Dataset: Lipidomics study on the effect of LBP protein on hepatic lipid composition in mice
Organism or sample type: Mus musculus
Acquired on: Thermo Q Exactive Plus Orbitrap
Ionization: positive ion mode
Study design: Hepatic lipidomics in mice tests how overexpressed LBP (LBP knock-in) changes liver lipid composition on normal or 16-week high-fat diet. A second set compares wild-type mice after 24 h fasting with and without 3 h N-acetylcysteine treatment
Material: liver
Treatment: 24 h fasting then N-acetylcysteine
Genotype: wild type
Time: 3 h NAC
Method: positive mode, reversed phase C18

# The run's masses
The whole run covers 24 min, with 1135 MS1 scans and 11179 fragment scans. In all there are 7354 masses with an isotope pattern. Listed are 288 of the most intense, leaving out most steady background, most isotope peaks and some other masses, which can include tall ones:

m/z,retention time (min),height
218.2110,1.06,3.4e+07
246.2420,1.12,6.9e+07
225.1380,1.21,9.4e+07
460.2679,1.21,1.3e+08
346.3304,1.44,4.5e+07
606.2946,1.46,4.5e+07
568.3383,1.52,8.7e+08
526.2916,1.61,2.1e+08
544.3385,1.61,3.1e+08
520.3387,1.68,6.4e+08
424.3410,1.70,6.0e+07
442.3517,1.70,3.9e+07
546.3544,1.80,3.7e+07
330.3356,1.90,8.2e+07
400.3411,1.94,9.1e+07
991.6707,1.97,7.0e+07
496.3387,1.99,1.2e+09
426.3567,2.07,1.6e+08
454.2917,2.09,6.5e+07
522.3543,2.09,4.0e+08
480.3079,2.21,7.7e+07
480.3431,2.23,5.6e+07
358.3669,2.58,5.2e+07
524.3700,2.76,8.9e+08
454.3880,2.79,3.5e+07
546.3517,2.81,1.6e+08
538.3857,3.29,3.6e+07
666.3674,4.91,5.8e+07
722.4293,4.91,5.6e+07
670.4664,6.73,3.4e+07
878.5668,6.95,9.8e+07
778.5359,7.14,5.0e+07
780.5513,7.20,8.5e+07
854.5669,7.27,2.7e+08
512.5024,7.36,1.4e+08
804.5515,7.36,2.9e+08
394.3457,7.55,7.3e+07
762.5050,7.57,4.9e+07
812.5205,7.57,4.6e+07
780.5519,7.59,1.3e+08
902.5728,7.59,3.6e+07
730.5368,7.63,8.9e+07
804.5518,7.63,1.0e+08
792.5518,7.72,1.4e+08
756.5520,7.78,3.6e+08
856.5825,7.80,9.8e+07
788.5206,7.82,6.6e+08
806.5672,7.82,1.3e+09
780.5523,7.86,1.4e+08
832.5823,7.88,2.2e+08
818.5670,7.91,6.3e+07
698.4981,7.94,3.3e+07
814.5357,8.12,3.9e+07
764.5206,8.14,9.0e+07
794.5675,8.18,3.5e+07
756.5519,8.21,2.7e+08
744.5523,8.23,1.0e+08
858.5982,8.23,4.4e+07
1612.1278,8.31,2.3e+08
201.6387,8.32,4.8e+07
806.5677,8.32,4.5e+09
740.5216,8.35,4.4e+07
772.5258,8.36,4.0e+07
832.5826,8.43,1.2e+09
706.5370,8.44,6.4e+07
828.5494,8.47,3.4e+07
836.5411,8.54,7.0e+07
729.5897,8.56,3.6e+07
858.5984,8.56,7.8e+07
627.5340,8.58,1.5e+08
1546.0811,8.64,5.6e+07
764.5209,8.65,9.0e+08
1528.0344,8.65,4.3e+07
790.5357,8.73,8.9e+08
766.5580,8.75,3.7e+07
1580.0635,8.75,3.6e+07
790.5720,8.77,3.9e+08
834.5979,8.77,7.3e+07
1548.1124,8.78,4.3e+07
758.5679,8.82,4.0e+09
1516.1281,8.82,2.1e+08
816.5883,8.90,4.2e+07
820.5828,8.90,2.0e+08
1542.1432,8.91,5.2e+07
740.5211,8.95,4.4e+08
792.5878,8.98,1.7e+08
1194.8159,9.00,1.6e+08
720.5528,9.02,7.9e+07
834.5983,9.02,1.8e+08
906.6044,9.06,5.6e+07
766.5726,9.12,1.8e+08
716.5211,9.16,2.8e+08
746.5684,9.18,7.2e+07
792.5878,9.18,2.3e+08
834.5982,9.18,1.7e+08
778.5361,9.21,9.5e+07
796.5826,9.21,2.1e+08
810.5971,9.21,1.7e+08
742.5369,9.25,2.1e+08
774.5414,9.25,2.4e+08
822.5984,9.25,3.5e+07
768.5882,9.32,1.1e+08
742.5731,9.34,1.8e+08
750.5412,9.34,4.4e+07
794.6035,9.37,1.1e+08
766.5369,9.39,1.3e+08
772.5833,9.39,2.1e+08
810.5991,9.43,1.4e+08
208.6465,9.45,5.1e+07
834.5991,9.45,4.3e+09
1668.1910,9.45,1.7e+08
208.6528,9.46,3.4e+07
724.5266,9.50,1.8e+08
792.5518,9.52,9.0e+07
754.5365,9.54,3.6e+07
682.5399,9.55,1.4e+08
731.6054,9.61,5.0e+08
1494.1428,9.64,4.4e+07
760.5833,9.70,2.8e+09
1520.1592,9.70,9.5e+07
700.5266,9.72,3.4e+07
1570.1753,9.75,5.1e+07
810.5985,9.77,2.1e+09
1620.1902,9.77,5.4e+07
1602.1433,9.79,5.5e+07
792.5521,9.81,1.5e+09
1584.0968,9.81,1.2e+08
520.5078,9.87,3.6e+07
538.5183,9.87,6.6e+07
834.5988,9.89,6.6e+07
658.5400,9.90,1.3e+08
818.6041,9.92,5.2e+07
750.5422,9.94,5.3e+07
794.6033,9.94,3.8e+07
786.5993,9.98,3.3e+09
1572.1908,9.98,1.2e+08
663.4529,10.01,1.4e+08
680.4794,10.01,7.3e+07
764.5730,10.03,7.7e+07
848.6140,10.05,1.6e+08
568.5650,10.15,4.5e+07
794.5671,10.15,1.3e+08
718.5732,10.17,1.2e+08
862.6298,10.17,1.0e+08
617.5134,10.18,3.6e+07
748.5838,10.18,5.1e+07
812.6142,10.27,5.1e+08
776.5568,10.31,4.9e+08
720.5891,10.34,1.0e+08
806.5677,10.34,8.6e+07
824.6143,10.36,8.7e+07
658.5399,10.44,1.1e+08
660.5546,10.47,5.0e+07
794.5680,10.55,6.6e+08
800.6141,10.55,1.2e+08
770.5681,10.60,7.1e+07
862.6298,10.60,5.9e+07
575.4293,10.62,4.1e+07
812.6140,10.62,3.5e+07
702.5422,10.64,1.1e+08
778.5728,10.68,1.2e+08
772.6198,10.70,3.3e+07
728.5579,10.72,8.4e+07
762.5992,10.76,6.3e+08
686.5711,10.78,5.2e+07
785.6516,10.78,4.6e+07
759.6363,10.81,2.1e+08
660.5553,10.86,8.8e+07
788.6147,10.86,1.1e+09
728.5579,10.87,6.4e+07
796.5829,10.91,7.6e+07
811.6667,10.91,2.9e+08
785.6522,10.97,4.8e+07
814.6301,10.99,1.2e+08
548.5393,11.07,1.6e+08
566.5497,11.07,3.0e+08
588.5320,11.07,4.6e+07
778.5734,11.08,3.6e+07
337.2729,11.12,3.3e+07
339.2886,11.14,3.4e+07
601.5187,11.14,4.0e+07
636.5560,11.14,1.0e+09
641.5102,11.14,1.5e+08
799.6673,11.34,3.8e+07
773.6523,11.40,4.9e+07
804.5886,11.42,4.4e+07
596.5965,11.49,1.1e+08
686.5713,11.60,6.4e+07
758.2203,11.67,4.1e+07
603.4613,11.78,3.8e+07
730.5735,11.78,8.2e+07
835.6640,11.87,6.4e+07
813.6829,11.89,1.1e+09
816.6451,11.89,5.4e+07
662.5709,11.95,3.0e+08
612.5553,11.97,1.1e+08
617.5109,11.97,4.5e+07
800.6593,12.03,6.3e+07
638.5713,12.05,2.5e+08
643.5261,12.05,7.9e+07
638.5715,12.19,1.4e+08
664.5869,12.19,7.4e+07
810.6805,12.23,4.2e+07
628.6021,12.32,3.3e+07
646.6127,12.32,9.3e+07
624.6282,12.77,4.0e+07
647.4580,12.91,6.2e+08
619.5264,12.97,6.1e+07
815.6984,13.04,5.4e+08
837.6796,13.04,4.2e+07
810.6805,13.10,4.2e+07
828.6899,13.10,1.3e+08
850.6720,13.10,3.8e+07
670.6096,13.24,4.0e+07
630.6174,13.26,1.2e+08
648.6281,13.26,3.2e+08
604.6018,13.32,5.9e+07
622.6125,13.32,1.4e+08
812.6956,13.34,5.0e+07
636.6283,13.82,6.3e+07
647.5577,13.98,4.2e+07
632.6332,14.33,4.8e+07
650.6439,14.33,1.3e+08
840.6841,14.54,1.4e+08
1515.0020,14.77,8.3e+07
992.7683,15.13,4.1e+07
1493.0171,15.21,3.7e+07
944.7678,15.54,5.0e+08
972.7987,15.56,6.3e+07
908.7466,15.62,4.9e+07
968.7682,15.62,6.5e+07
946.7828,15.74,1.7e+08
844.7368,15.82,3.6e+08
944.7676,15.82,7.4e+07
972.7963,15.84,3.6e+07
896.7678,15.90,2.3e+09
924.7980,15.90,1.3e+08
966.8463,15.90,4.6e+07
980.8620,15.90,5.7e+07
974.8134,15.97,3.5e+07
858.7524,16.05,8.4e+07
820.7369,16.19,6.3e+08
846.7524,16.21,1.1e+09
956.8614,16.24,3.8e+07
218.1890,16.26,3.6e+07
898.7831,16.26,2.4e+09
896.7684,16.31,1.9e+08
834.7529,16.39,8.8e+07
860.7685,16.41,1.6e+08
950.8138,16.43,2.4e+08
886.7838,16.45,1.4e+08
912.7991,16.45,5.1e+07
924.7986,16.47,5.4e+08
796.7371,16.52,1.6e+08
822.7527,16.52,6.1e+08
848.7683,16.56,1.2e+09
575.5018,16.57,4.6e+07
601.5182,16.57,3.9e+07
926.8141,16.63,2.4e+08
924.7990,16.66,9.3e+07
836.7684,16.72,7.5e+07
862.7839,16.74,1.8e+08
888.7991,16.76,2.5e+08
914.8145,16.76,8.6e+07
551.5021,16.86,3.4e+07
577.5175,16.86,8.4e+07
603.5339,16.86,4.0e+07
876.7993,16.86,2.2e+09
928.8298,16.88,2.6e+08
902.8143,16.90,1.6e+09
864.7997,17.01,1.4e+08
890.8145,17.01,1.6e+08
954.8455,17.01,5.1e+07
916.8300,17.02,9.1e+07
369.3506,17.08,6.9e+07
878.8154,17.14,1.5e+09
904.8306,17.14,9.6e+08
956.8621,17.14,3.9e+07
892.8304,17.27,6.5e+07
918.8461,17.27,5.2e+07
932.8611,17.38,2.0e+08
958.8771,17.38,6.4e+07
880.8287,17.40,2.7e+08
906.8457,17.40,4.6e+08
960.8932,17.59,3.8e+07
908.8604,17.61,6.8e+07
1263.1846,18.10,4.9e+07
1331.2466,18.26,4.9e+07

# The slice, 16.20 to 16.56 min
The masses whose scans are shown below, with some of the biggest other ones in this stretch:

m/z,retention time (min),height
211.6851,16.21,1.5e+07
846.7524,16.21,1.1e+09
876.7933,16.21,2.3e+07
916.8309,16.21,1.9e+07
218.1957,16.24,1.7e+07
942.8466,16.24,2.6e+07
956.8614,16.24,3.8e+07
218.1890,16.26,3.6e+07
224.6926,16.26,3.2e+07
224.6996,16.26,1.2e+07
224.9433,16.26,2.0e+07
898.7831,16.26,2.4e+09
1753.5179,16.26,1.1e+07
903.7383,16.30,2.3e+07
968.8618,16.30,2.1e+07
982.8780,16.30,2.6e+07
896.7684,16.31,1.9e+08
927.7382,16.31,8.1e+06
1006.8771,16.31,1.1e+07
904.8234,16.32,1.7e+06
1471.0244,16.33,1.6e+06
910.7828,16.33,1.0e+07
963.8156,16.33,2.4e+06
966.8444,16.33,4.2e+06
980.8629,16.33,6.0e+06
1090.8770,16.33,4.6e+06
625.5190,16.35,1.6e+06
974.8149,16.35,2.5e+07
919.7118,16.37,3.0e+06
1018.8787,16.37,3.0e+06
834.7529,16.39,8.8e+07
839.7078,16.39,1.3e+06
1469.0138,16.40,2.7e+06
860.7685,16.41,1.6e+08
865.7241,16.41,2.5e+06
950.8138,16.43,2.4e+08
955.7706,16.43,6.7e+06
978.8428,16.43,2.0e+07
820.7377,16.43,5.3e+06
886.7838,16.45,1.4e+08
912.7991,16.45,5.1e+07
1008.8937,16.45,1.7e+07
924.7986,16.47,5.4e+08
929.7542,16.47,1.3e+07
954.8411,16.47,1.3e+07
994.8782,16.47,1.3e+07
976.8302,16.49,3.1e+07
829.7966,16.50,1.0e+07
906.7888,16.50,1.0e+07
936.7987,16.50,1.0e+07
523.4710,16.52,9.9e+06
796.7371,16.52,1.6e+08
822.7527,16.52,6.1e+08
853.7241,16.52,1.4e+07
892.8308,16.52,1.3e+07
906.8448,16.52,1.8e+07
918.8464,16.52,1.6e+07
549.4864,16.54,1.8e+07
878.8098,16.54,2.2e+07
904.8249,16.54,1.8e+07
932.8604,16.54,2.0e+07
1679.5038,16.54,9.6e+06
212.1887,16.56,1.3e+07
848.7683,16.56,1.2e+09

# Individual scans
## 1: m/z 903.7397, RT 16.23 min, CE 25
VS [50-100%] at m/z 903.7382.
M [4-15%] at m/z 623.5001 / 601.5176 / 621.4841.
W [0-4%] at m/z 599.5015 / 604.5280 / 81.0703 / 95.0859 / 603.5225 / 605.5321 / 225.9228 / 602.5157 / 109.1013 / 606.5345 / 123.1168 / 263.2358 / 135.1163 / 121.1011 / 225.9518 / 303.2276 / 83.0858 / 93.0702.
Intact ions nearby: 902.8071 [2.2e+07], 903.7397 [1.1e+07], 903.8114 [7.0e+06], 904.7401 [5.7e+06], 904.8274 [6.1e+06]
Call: Likely formula C57H100O6 ([M+Na]+, ion C57H100NaO6+). Estimated probability 0.92. Likely class: Glycerolipids.
Peak assignments:
- m/z 903.7382 C57H100NaO6+ (precursor)
- m/z 623.5001 C39H68NaO4+
- m/z 621.4841 C39H66NaO4+
- m/z 605.5321 C42H69O2+
- m/z 599.5015 C37H68NaO4+
- m/z 263.2358 C16H32NaO+
- m/z 135.1163 C10H15+
- m/z 123.1168 C9H15+
- m/z 121.1011 C9H13+
- m/z 109.1013 C8H13+
- m/z 95.0859 C7H11+
- m/z 93.0702 C7H9+
- m/z 83.0858 C6H11+
- m/z 81.0703 C6H9+

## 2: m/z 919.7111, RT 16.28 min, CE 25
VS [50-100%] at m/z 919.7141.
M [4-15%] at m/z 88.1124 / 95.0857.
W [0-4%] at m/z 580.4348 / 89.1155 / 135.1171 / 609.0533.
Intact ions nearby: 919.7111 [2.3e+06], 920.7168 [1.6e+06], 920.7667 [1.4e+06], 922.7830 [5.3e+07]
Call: Tentative composition C57H100KO6+. This ion alone may not settle the call.

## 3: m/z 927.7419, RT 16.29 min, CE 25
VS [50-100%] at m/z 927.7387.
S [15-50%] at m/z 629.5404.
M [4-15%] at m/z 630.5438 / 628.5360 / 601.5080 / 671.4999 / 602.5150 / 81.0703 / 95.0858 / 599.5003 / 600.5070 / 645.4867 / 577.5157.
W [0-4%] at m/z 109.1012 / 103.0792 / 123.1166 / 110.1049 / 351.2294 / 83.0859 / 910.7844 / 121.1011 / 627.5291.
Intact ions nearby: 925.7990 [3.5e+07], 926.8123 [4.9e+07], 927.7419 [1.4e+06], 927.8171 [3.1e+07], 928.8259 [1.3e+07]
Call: Tentative composition C59H100NaO6+. A better scan would help confirm this. The spectrum may be mixed.

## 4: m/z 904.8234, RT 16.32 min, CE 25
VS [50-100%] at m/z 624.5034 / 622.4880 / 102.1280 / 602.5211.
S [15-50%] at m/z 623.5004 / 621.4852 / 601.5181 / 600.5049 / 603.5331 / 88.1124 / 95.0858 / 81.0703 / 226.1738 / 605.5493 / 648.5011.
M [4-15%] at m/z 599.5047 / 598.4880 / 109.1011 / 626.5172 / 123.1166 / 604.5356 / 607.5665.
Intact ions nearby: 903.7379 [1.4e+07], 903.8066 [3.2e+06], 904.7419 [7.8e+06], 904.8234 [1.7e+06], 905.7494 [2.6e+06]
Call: Tentative composition C57H108NO6+. What was isolated is the M+2 isotope of that ion. The spectrum may be mixed.

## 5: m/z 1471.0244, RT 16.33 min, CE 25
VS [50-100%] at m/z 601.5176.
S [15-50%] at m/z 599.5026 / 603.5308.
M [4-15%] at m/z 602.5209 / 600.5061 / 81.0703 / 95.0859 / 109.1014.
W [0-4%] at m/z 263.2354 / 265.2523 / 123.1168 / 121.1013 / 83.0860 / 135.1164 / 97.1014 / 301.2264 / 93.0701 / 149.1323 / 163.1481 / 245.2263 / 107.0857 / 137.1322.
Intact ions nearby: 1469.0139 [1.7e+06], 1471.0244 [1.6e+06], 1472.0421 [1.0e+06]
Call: The ion is C81H148NO17P2+. What was isolated is the M+2 isotope of that ion.

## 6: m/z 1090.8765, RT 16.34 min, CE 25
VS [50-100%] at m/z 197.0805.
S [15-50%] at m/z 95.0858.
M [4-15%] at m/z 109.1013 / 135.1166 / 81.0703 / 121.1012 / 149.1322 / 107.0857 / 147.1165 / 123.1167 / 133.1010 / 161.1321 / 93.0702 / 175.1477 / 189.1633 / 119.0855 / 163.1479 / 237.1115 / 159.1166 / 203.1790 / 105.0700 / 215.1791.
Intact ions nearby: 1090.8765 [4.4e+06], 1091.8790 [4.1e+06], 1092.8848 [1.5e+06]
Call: Small ions: 163.1479 C12H19+, 161.1321 C12H17+, 159.1166 C12H15+, 149.1322 C11H17+, 147.1165 C11H15+, 135.1166 C10H15+, 133.1010 C10H13+, 123.1167 C9H15+, 121.1012 C9H13+, 119.0855 C9H11+, 109.1013 C8H13+, 107.0857 C8H11+, 95.0858 C7H11+, 93.0702 C7H9+, 81.0703 C6H9+.

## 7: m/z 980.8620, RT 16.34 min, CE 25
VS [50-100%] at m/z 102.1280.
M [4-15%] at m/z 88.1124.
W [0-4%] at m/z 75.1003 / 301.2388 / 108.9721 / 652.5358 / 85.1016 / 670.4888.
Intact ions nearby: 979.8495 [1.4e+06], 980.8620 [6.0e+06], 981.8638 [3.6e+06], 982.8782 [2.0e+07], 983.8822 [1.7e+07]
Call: Tentative composition C63H114NO6+. Estimated probability 0.81.

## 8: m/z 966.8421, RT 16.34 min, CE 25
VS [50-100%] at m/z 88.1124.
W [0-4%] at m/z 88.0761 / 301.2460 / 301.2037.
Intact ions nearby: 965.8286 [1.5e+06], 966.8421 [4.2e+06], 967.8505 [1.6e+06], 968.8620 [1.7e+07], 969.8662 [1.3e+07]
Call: Tentative composition C62H112NO6+. A better scan would help confirm this. Estimated probability 0.78.

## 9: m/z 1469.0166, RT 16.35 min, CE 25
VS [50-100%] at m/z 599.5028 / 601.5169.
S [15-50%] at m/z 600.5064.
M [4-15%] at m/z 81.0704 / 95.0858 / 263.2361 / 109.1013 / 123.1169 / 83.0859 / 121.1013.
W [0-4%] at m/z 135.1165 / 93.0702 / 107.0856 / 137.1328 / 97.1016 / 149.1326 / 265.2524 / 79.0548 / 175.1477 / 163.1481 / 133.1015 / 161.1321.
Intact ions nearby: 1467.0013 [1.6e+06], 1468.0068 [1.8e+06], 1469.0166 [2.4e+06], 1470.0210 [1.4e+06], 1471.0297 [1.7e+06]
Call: The ion is C81H148NO17P2+. Much of the strong signal is not assigned to this ion.

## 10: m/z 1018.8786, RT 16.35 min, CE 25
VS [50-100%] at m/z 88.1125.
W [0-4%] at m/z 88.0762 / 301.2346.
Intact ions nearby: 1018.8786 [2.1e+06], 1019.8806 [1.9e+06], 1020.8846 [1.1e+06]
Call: Tentative composition C66H116NO6+. Estimated probability 0.83. Likely class: Glycerolipids.

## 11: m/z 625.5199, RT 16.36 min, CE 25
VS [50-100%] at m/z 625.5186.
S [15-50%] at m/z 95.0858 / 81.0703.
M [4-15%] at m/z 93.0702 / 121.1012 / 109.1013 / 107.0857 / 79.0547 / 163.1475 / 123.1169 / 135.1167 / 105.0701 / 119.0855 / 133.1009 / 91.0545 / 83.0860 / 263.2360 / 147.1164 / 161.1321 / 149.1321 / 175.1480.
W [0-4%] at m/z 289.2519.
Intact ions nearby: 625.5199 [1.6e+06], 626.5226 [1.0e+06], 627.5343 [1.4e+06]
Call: Likely formula C41H70O5 ([M+H-H2O]+, ion C41H69O4+). Estimated probability 0.88. Likely class: Glycerolipids.
Peak assignments:
- m/z 625.5186 C41H69O4+ (precursor)
- m/z 289.2519 C20H33O+
- m/z 175.1480 C13H19+
- m/z 163.1475 C12H19+
- m/z 161.1321 C12H17+
- m/z 149.1321 C11H17+
- m/z 147.1164 C11H15+
- m/z 135.1167 C10H15+
- m/z 133.1009 C10H13+
- m/z 123.1169 C9H15+
- m/z 121.1012 C9H13+
- m/z 119.0855 C9H11+
- m/z 109.1013 C8H13+
- m/z 107.0857 C8H11+
- m/z 105.0701 C8H9+
- m/z 95.0858 C7H11+
- m/z 93.0702 C7H9+
- m/z 91.0545 C7H7+
- m/z 83.0860 C6H11+
- m/z 81.0703 C6H9+
- m/z 79.0547 C6H7+

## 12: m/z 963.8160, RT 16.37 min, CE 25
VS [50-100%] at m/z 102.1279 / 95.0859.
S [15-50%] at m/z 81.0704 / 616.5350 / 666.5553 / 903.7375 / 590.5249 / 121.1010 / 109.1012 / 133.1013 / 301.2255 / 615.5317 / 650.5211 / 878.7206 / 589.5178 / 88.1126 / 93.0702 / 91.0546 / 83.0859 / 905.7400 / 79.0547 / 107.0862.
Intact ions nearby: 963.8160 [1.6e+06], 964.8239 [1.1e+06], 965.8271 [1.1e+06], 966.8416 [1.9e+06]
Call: The ion is C62H108NO6+. Estimated probability 0.97. Likely class: Glycerolipids. What was isolated is the M+1 isotope of that ion.

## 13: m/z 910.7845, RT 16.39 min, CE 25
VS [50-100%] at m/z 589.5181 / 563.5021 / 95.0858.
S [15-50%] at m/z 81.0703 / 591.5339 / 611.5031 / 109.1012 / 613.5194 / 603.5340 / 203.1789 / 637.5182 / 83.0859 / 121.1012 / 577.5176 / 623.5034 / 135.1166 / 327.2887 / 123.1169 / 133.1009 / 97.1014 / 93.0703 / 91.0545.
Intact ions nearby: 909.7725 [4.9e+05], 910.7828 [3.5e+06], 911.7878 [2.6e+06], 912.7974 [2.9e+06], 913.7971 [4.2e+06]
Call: Tentative composition C58H104NO6+.
Peak assignments:
- m/z 637.5182 C42H69O4+
- m/z 623.5034 C41H67O4+
- m/z 613.5194 C40H69O4+
- m/z 611.5031 C40H67O4+
- m/z 603.5340 C39H71O4+
- m/z 591.5339 C38H71O4+
- m/z 589.5181 C38H69O4+
- m/z 577.5176 C37H69O4+
- m/z 563.5021 C36H67O4+
- m/z 327.2887 C20H39O3+
- m/z 203.1789 C15H23+
- m/z 135.1166 C10H15+
- m/z 133.1009 C10H13+
- m/z 123.1169 C9H15+
- m/z 121.1012 C9H13+
- m/z 109.1012 C8H13+
- m/z 97.1014 C7H13+
- m/z 95.0858 C7H11+
- m/z 93.0703 C7H9+
- m/z 91.0545 C7H7+
- m/z 83.0859 C6H11+
- m/z 81.0703 C6H9+

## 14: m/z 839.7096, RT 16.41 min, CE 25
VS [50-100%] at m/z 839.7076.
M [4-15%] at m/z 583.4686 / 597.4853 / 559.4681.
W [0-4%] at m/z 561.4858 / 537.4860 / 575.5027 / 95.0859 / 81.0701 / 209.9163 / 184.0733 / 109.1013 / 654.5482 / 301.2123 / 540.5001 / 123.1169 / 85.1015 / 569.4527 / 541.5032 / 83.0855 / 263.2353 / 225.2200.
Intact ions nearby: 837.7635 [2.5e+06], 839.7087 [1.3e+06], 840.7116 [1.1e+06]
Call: Tentative composition C52H96NaO6+. This spectrum alone may not be enough to confirm it. Estimated probability 0.50.
Peak assignments:
- m/z 839.7076 C52H96NaO6+ (precursor)
- m/z 597.4853 C37H66NaO4+
- m/z 583.4686 C36H64NaO4+
- m/z 569.4527 C35H62NaO4+
- m/z 561.4858 C34H66NaO4+
- m/z 537.4860 C32H66NaO4+
- m/z 263.2353 C16H32NaO+
- m/z 123.1169 C9H15+
- m/z 109.1013 C8H13+
- m/z 95.0859 C7H11+
- m/z 85.1015 C6H13+
- m/z 83.0855 C6H11+
- m/z 81.0701 C6H9+

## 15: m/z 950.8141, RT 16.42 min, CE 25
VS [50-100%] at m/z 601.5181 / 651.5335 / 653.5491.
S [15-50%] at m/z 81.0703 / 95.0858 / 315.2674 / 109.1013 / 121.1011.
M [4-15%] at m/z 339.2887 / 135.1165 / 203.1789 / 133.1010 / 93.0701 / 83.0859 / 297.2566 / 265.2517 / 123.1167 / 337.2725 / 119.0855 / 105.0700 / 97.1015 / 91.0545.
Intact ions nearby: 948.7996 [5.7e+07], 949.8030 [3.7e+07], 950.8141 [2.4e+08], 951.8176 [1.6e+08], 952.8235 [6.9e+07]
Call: triacylglycerol; TG 58:7; C61H104O6; [M+NH4]+.
Peak assignments:
- m/z 653.5491 C43H73O4+
- m/z 651.5335 C43H71O4+
- m/z 601.5181 C39H69O4+
- m/z 339.2887 C21H39O3+
- m/z 315.2674 C22H35O+
- m/z 203.1789 C15H23+
- m/z 135.1165 C10H15+
- m/z 133.1010 C10H13+
- m/z 123.1167 C9H15+
- m/z 121.1011 C9H13+
- m/z 119.0855 C9H11+
- m/z 109.1013 C8H13+
- m/z 105.0700 C8H9+
- m/z 97.1015 C7H13+
- m/z 95.0858 C7H11+
- m/z 93.0701 C7H9+
- m/z 91.0545 C7H7+
- m/z 83.0859 C6H11+
- m/z 81.0703 C6H9+

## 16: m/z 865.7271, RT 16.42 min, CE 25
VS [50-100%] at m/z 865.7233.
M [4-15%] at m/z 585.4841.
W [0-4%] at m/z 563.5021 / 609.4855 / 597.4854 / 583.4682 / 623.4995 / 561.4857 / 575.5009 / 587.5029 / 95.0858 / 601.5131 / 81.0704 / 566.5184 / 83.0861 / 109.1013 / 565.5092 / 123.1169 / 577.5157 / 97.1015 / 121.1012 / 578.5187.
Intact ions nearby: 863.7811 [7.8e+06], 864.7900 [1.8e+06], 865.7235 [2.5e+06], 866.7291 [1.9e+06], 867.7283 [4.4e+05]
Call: Likely formula C54H98O6 ([M+Na]+, ion C54H98NaO6+). Estimated probability 0.95. Likely class: Glycerolipids.
Peak assignments:
- m/z 865.7233 C54H98NaO6+ (precursor)
- m/z 623.4995 C39H68NaO4+
- m/z 609.4855 C38H66NaO4+
- m/z 597.4854 C37H66NaO4+
- m/z 585.4841 C36H66NaO4+
- m/z 583.4682 C36H64NaO4+
- m/z 577.5157 C35H70NaO4+
- m/z 575.5009 C35H68NaO4+
- m/z 561.4857 C34H66NaO4+
- m/z 123.1169 C9H15+
- m/z 121.1012 C9H13+
- m/z 109.1013 C8H13+
- m/z 97.1015 C7H13+
- m/z 95.0858 C7H11+
- m/z 83.0861 C6H11+
- m/z 81.0704 C6H9+

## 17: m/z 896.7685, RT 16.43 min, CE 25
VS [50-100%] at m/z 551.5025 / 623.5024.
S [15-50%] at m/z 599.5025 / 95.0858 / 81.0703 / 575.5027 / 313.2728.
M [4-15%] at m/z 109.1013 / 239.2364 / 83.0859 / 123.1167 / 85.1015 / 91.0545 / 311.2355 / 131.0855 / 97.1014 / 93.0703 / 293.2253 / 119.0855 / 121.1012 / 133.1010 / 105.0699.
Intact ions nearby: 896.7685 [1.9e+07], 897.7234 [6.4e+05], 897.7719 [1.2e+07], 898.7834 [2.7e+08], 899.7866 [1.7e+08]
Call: Lipid: TG 54:6 (C57H98O6, [M+NH4]+).
Peak assignments:
- m/z 623.5024 C41H67O4+
- m/z 599.5025 C39H67O4+
- m/z 575.5027 C37H67O4+
- m/z 551.5025 C35H67O4+
- m/z 239.2364 C16H31O+
- m/z 133.1010 C10H13+
- m/z 131.0855 C10H11+
- m/z 123.1167 C9H15+
- m/z 121.1012 C9H13+
- m/z 119.0855 C9H11+
- m/z 109.1013 C8H13+
- m/z 105.0699 C8H9+
- m/z 97.1014 C7H13+
- m/z 95.0858 C7H11+
- m/z 93.0703 C7H9+
- m/z 91.0545 C7H7+
- m/z 85.1015 C6H13+
- m/z 83.0859 C6H11+
- m/z 81.0703 C6H9+

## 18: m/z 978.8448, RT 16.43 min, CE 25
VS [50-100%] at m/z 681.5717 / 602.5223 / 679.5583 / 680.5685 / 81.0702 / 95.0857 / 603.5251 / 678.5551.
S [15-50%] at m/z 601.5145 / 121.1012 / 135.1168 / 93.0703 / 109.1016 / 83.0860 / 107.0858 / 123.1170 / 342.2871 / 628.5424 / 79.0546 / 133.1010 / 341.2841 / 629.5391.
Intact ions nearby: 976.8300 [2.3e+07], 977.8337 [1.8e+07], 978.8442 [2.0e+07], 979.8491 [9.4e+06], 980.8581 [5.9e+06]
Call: The ion is C63H112NO6+. Estimated probability 0.99. Likely class: Glycerolipids.
Peak assignments:
- m/z 681.5717 C44H75NO4+•
- m/z 629.5391 C40H71NO4+•
- m/z 628.5424 C41H72O4+•
- m/z 603.5251 C38H69NO4+•
- m/z 341.2841 C24H37O+
- m/z 135.1168 C10H15+
- m/z 133.1010 C10H13+
- m/z 123.1170 C9H15+
- m/z 121.1012 C9H13+
- m/z 109.1016 C8H13+
- m/z 107.0858 C8H11+
- m/z 95.0857 C7H11+
- m/z 93.0703 C7H9+
- m/z 83.0860 C6H11+
- m/z 81.0702 C6H9+
- m/z 79.0546 C6H7+

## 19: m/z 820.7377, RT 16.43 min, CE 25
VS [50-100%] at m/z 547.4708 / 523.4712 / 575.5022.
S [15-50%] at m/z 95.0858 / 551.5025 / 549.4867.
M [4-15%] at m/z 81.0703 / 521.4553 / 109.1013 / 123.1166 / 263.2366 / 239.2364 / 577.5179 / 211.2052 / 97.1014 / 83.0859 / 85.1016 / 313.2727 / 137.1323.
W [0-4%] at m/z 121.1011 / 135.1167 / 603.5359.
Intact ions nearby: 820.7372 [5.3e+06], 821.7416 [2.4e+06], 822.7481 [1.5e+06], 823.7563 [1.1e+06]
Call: Lipid: TG 48:2 (C51H94O6, [M+NH4]+).
Peak assignments:
- m/z 577.5179 C37H69O4+
- m/z 575.5022 C37H67O4+
- m/z 551.5025 C35H67O4+
- m/z 549.4867 C35H65O4+
- m/z 547.4708 C35H63O4+
- m/z 523.4712 C33H63O4+
- m/z 521.4553 C33H61O4+
- m/z 263.2366 C18H31O+
- m/z 239.2364 C16H31O+
- m/z 211.2052 C14H27O+
- m/z 137.1323 C10H17+
- m/z 123.1166 C9H15+
- m/z 109.1013 C8H13+
- m/z 97.1014 C7H13+
- m/z 95.0858 C7H11+
- m/z 85.1016 C6H13+
- m/z 83.0859 C6H11+
- m/z 81.0703 C6H9+

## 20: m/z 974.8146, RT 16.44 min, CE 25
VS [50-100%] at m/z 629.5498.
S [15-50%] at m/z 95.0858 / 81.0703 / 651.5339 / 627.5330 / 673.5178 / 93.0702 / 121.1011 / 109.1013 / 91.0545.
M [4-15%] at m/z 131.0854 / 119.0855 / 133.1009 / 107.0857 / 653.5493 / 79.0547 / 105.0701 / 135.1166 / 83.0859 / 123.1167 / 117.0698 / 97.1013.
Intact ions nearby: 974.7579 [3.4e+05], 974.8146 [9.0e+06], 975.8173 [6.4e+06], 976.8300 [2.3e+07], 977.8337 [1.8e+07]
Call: Tentative composition C63H108NO6+.
Peak assignments:
- m/z 673.5178 C45H69O4+
- m/z 653.5493 C43H73O4+
- m/z 651.5339 C43H71O4+
- m/z 629.5498 C41H73O4+
- m/z 627.5330 C41H71O4+
- m/z 135.1166 C10H15+
- m/z 133.1009 C10H13+
- m/z 131.0854 C10H11+
- m/z 123.1167 C9H15+
- m/z 121.1011 C9H13+
- m/z 119.0855 C9H11+
- m/z 117.0698 C9H9+
- m/z 109.1013 C8H13+
- m/z 107.0857 C8H11+
- m/z 105.0701 C8H9+
- m/z 97.1013 C7H13+
- m/z 95.0858 C7H11+
- m/z 93.0702 C7H9+
- m/z 91.0545 C7H7+
- m/z 83.0859 C6H11+
- m/z 81.0703 C6H9+
- m/z 79.0547 C6H7+

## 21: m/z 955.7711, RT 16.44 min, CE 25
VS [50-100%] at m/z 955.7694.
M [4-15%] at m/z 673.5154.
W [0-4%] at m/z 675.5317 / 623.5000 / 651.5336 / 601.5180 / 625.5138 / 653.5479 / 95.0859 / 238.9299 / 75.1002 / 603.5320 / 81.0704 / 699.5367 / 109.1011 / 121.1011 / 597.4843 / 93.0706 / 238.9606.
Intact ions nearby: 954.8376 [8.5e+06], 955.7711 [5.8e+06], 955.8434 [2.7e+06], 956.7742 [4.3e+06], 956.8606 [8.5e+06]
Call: Comes out with scan 15, and together they fit one molecule, C61H104O6, as [M+NH4]+ there and [M+Na]+ here. The ion is then C61H104NaO6+.
Peak assignments:
- m/z 955.7694 C61H104NaO6+ (precursor)
- m/z 699.5367 C45H72NaO4+
- m/z 675.5317 C43H72NaO4+
- m/z 673.5154 C43H70NaO4+
- m/z 653.5479 C41H74NaO4+
- m/z 623.5000 C39H68NaO4+
- m/z 603.5320 C37H72NaO4+
- m/z 597.4843 C37H66NaO4+
- m/z 121.1011 C9H13+
- m/z 109.1011 C8H13+
- m/z 95.0859 C7H11+
- m/z 93.0706 C7H9+
- m/z 81.0704 C6H9+

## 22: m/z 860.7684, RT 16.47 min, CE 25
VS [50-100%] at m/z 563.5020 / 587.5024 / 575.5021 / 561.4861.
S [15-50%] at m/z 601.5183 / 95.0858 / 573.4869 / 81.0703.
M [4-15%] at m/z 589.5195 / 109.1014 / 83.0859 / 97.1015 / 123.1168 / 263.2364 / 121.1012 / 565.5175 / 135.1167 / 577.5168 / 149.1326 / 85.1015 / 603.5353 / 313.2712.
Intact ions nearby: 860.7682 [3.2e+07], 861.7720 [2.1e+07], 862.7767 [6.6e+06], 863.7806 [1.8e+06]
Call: Comes out with scan 16, and the two masses fit one molecule, C54H98O6, as [M+Na]+ there and [M+NH4]+ here. triacylglycerol; TG 51:3; C54H98O6; [M+NH4]+.
Peak assignments:
- m/z 603.5353 C39H71O4+
- m/z 601.5183 C39H69O4+
- m/z 589.5195 C38H69O4+
- m/z 587.5024 C38H67O4+
- m/z 575.5021 C37H67O4+
- m/z 573.4869 C37H65O4+
- m/z 565.5175 C36H69O4+
- m/z 563.5020 C36H67O4+
- m/z 561.4861 C36H65O4+
- m/z 263.2364 C18H31O+
- m/z 149.1326 C11H17+
- m/z 135.1167 C10H15+
- m/z 123.1168 C9H15+
- m/z 121.1012 C9H13+
- m/z 109.1014 C8H13+
- m/z 97.1015 C7H13+
- m/z 95.0858 C7H11+
- m/z 85.1015 C6H13+
- m/z 83.0859 C6H11+
- m/z 81.0703 C6H9+

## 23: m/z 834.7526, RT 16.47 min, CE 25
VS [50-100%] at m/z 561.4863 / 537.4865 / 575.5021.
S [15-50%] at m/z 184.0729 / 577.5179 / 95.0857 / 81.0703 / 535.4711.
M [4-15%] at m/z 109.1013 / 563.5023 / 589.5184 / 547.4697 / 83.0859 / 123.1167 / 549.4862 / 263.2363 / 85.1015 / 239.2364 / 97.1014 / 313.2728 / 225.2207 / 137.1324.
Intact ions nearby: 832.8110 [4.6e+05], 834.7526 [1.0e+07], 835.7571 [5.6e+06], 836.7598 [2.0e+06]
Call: [M+NH4]+ of TG 49:2, C52H96O6 (rule-based lipid annotation). Only the total of carbons and double bonds is known.
Peak assignments:
- m/z 589.5184 C38H69O4+
- m/z 577.5179 C37H69O4+
- m/z 575.5021 C37H67O4+
- m/z 563.5023 C36H67O4+
- m/z 561.4863 C36H65O4+
- m/z 549.4862 C35H65O4+
- m/z 537.4865 C34H65O4+
- m/z 535.4711 C34H63O4+
- m/z 263.2363 C18H31O+
- m/z 239.2364 C16H31O+
- m/z 225.2207 C15H29O+
- m/z 137.1324 C10H17+
- m/z 123.1167 C9H15+
- m/z 109.1013 C8H13+
- m/z 97.1014 C7H13+
- m/z 95.0857 C7H11+
- m/z 85.1015 C6H13+
- m/z 83.0859 C6H11+
- m/z 81.0703 C6H9+

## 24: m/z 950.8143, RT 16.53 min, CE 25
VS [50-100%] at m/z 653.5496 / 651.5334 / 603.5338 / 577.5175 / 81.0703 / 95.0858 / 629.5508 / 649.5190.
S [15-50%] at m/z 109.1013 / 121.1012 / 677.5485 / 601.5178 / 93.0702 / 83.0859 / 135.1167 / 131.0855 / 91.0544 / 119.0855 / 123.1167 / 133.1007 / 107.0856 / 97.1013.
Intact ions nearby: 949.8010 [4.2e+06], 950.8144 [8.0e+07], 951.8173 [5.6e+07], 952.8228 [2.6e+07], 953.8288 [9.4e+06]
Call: Level 3: TG 58:7 | C61H104O6 | [M+NH4]+.
Peak assignments:
- m/z 677.5485 C45H73O4+
- m/z 653.5496 C43H73O4+
- m/z 651.5334 C43H71O4+
- m/z 649.5190 C43H69O4+
- m/z 629.5508 C41H73O4+
- m/z 603.5338 C39H71O4+
- m/z 601.5178 C39H69O4+
- m/z 577.5175 C37H69O4+
- m/z 135.1167 C10H15+
- m/z 133.1007 C10H13+
- m/z 131.0855 C10H11+
- m/z 123.1167 C9H15+
- m/z 121.1012 C9H13+
- m/z 119.0855 C9H11+
- m/z 109.1013 C8H13+
- m/z 107.0856 C8H11+
- m/z 97.1013 C7H13+
- m/z 95.0858 C7H11+
- m/z 93.0702 C7H9+
- m/z 91.0544 C7H7+
- m/z 83.0859 C6H11+
- m/z 81.0703 C6H9+

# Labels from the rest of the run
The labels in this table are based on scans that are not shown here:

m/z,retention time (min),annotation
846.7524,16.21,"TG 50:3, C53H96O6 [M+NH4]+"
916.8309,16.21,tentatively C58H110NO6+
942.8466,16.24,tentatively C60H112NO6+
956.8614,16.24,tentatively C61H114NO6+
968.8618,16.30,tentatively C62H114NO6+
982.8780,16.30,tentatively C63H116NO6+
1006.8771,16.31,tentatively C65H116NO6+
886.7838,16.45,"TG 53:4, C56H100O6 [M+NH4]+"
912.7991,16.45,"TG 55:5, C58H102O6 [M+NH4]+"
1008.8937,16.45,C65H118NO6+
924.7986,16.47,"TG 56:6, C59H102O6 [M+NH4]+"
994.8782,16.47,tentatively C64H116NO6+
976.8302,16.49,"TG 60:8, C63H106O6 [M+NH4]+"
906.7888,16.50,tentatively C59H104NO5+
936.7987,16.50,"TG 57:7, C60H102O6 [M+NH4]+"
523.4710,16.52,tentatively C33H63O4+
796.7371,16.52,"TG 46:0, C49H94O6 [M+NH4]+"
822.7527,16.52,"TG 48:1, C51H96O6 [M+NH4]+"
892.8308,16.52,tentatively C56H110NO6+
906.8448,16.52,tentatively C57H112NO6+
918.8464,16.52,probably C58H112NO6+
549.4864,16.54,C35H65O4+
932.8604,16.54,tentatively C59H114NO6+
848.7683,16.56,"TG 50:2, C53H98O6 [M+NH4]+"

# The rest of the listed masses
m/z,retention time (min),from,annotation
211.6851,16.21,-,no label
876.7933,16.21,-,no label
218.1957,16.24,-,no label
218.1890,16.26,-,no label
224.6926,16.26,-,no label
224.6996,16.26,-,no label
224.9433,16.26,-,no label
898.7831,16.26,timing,probably [M+NH4]+ of the molecule that gives 903.7383 (C57H100O6)
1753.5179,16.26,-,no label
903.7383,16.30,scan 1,probably C57H100O6 [M+Na]+
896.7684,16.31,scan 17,"TG 54:6, C57H98O6 [M+NH4]+"
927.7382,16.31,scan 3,tentatively C59H100NaO6+ (the spectrum may be mixed)
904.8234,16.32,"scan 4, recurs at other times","perhaps an isotope peak of C57H108NO6+ (perhaps background, or a peak's tail)"
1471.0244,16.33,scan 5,perhaps an isotope peak of C81H148NO17P2+
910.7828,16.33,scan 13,tentatively C58H104NO6+
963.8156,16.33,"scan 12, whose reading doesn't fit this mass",no label
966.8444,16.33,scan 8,tentatively C62H112NO6+
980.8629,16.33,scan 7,tentatively C63H114NO6+
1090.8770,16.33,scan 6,no label
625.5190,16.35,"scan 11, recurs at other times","probably C41H70O5 [M+H-H2O]+ (perhaps background, or a peak's tail)"
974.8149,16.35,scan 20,tentatively C63H108NO6+
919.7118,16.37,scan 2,tentatively C57H100KO6+
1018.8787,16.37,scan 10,tentatively C66H116NO6+
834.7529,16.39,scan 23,"TG 49:2, C52H96O6 [M+NH4]+"
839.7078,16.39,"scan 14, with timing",probably [M+Na]+ of the molecule that gives 834.7529 (TG 49:2)
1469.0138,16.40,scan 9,probably C81H148NO17P2+ (the spectrum may be mixed)
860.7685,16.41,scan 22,"TG 51:3, C54H98O6 [M+NH4]+"
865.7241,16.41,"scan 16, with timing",probably [M+Na]+ of the molecule that gives 860.7685 (TG 51:3)
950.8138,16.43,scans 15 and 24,"TG 58:7, C61H104O6 [M+NH4]+"
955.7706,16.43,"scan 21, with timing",probably [M+Na]+ of the molecule that gives 950.8138 (TG 58:7)
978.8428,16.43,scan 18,C63H112NO6+
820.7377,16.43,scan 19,"TG 48:2, C51H94O6 [M+NH4]+"
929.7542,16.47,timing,probably [M+Na]+ of the molecule that gives 924.7986 (TG 56:6)
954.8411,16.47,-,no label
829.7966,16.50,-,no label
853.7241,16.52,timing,probably [M+Na]+ of the molecule that gives 848.7683 (TG 50:2)
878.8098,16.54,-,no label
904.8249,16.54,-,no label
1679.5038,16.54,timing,probably [2M+NH4]+ of the molecule that gives 848.7683 (TG 50:2)
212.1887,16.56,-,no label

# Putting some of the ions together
- At 16.30 min, 2 masses probably come from one molecule, C57H100O6: 903.7383 [M+Na]+ and 898.7831 [M+NH4]+.
- At 16.39 min, 2 masses probably come from one molecule, TG 49:2 (C52H96O6): 834.7529 [M+NH4]+ and 839.7078 [M+Na]+.
- At 16.41 min, 2 masses probably come from one molecule, TG 51:3 (C54H98O6): 860.7685 [M+NH4]+ and 865.7241 [M+Na]+.
- At 16.43 min, 2 masses probably come from one molecule, TG 58:7 (C61H104O6): 950.8138 [M+NH4]+ and 955.7706 [M+Na]+.
- At 16.47 min, 2 masses probably come from one molecule, TG 56:6 (C59H102O6): 924.7986 [M+NH4]+ and 929.7542 [M+Na]+.
- At 16.56 min, 3 masses probably come from one molecule, TG 50:2 (C53H98O6): 848.7683 [M+NH4]+, 853.7241 [M+Na]+ and 1679.5038 [2M+NH4]+.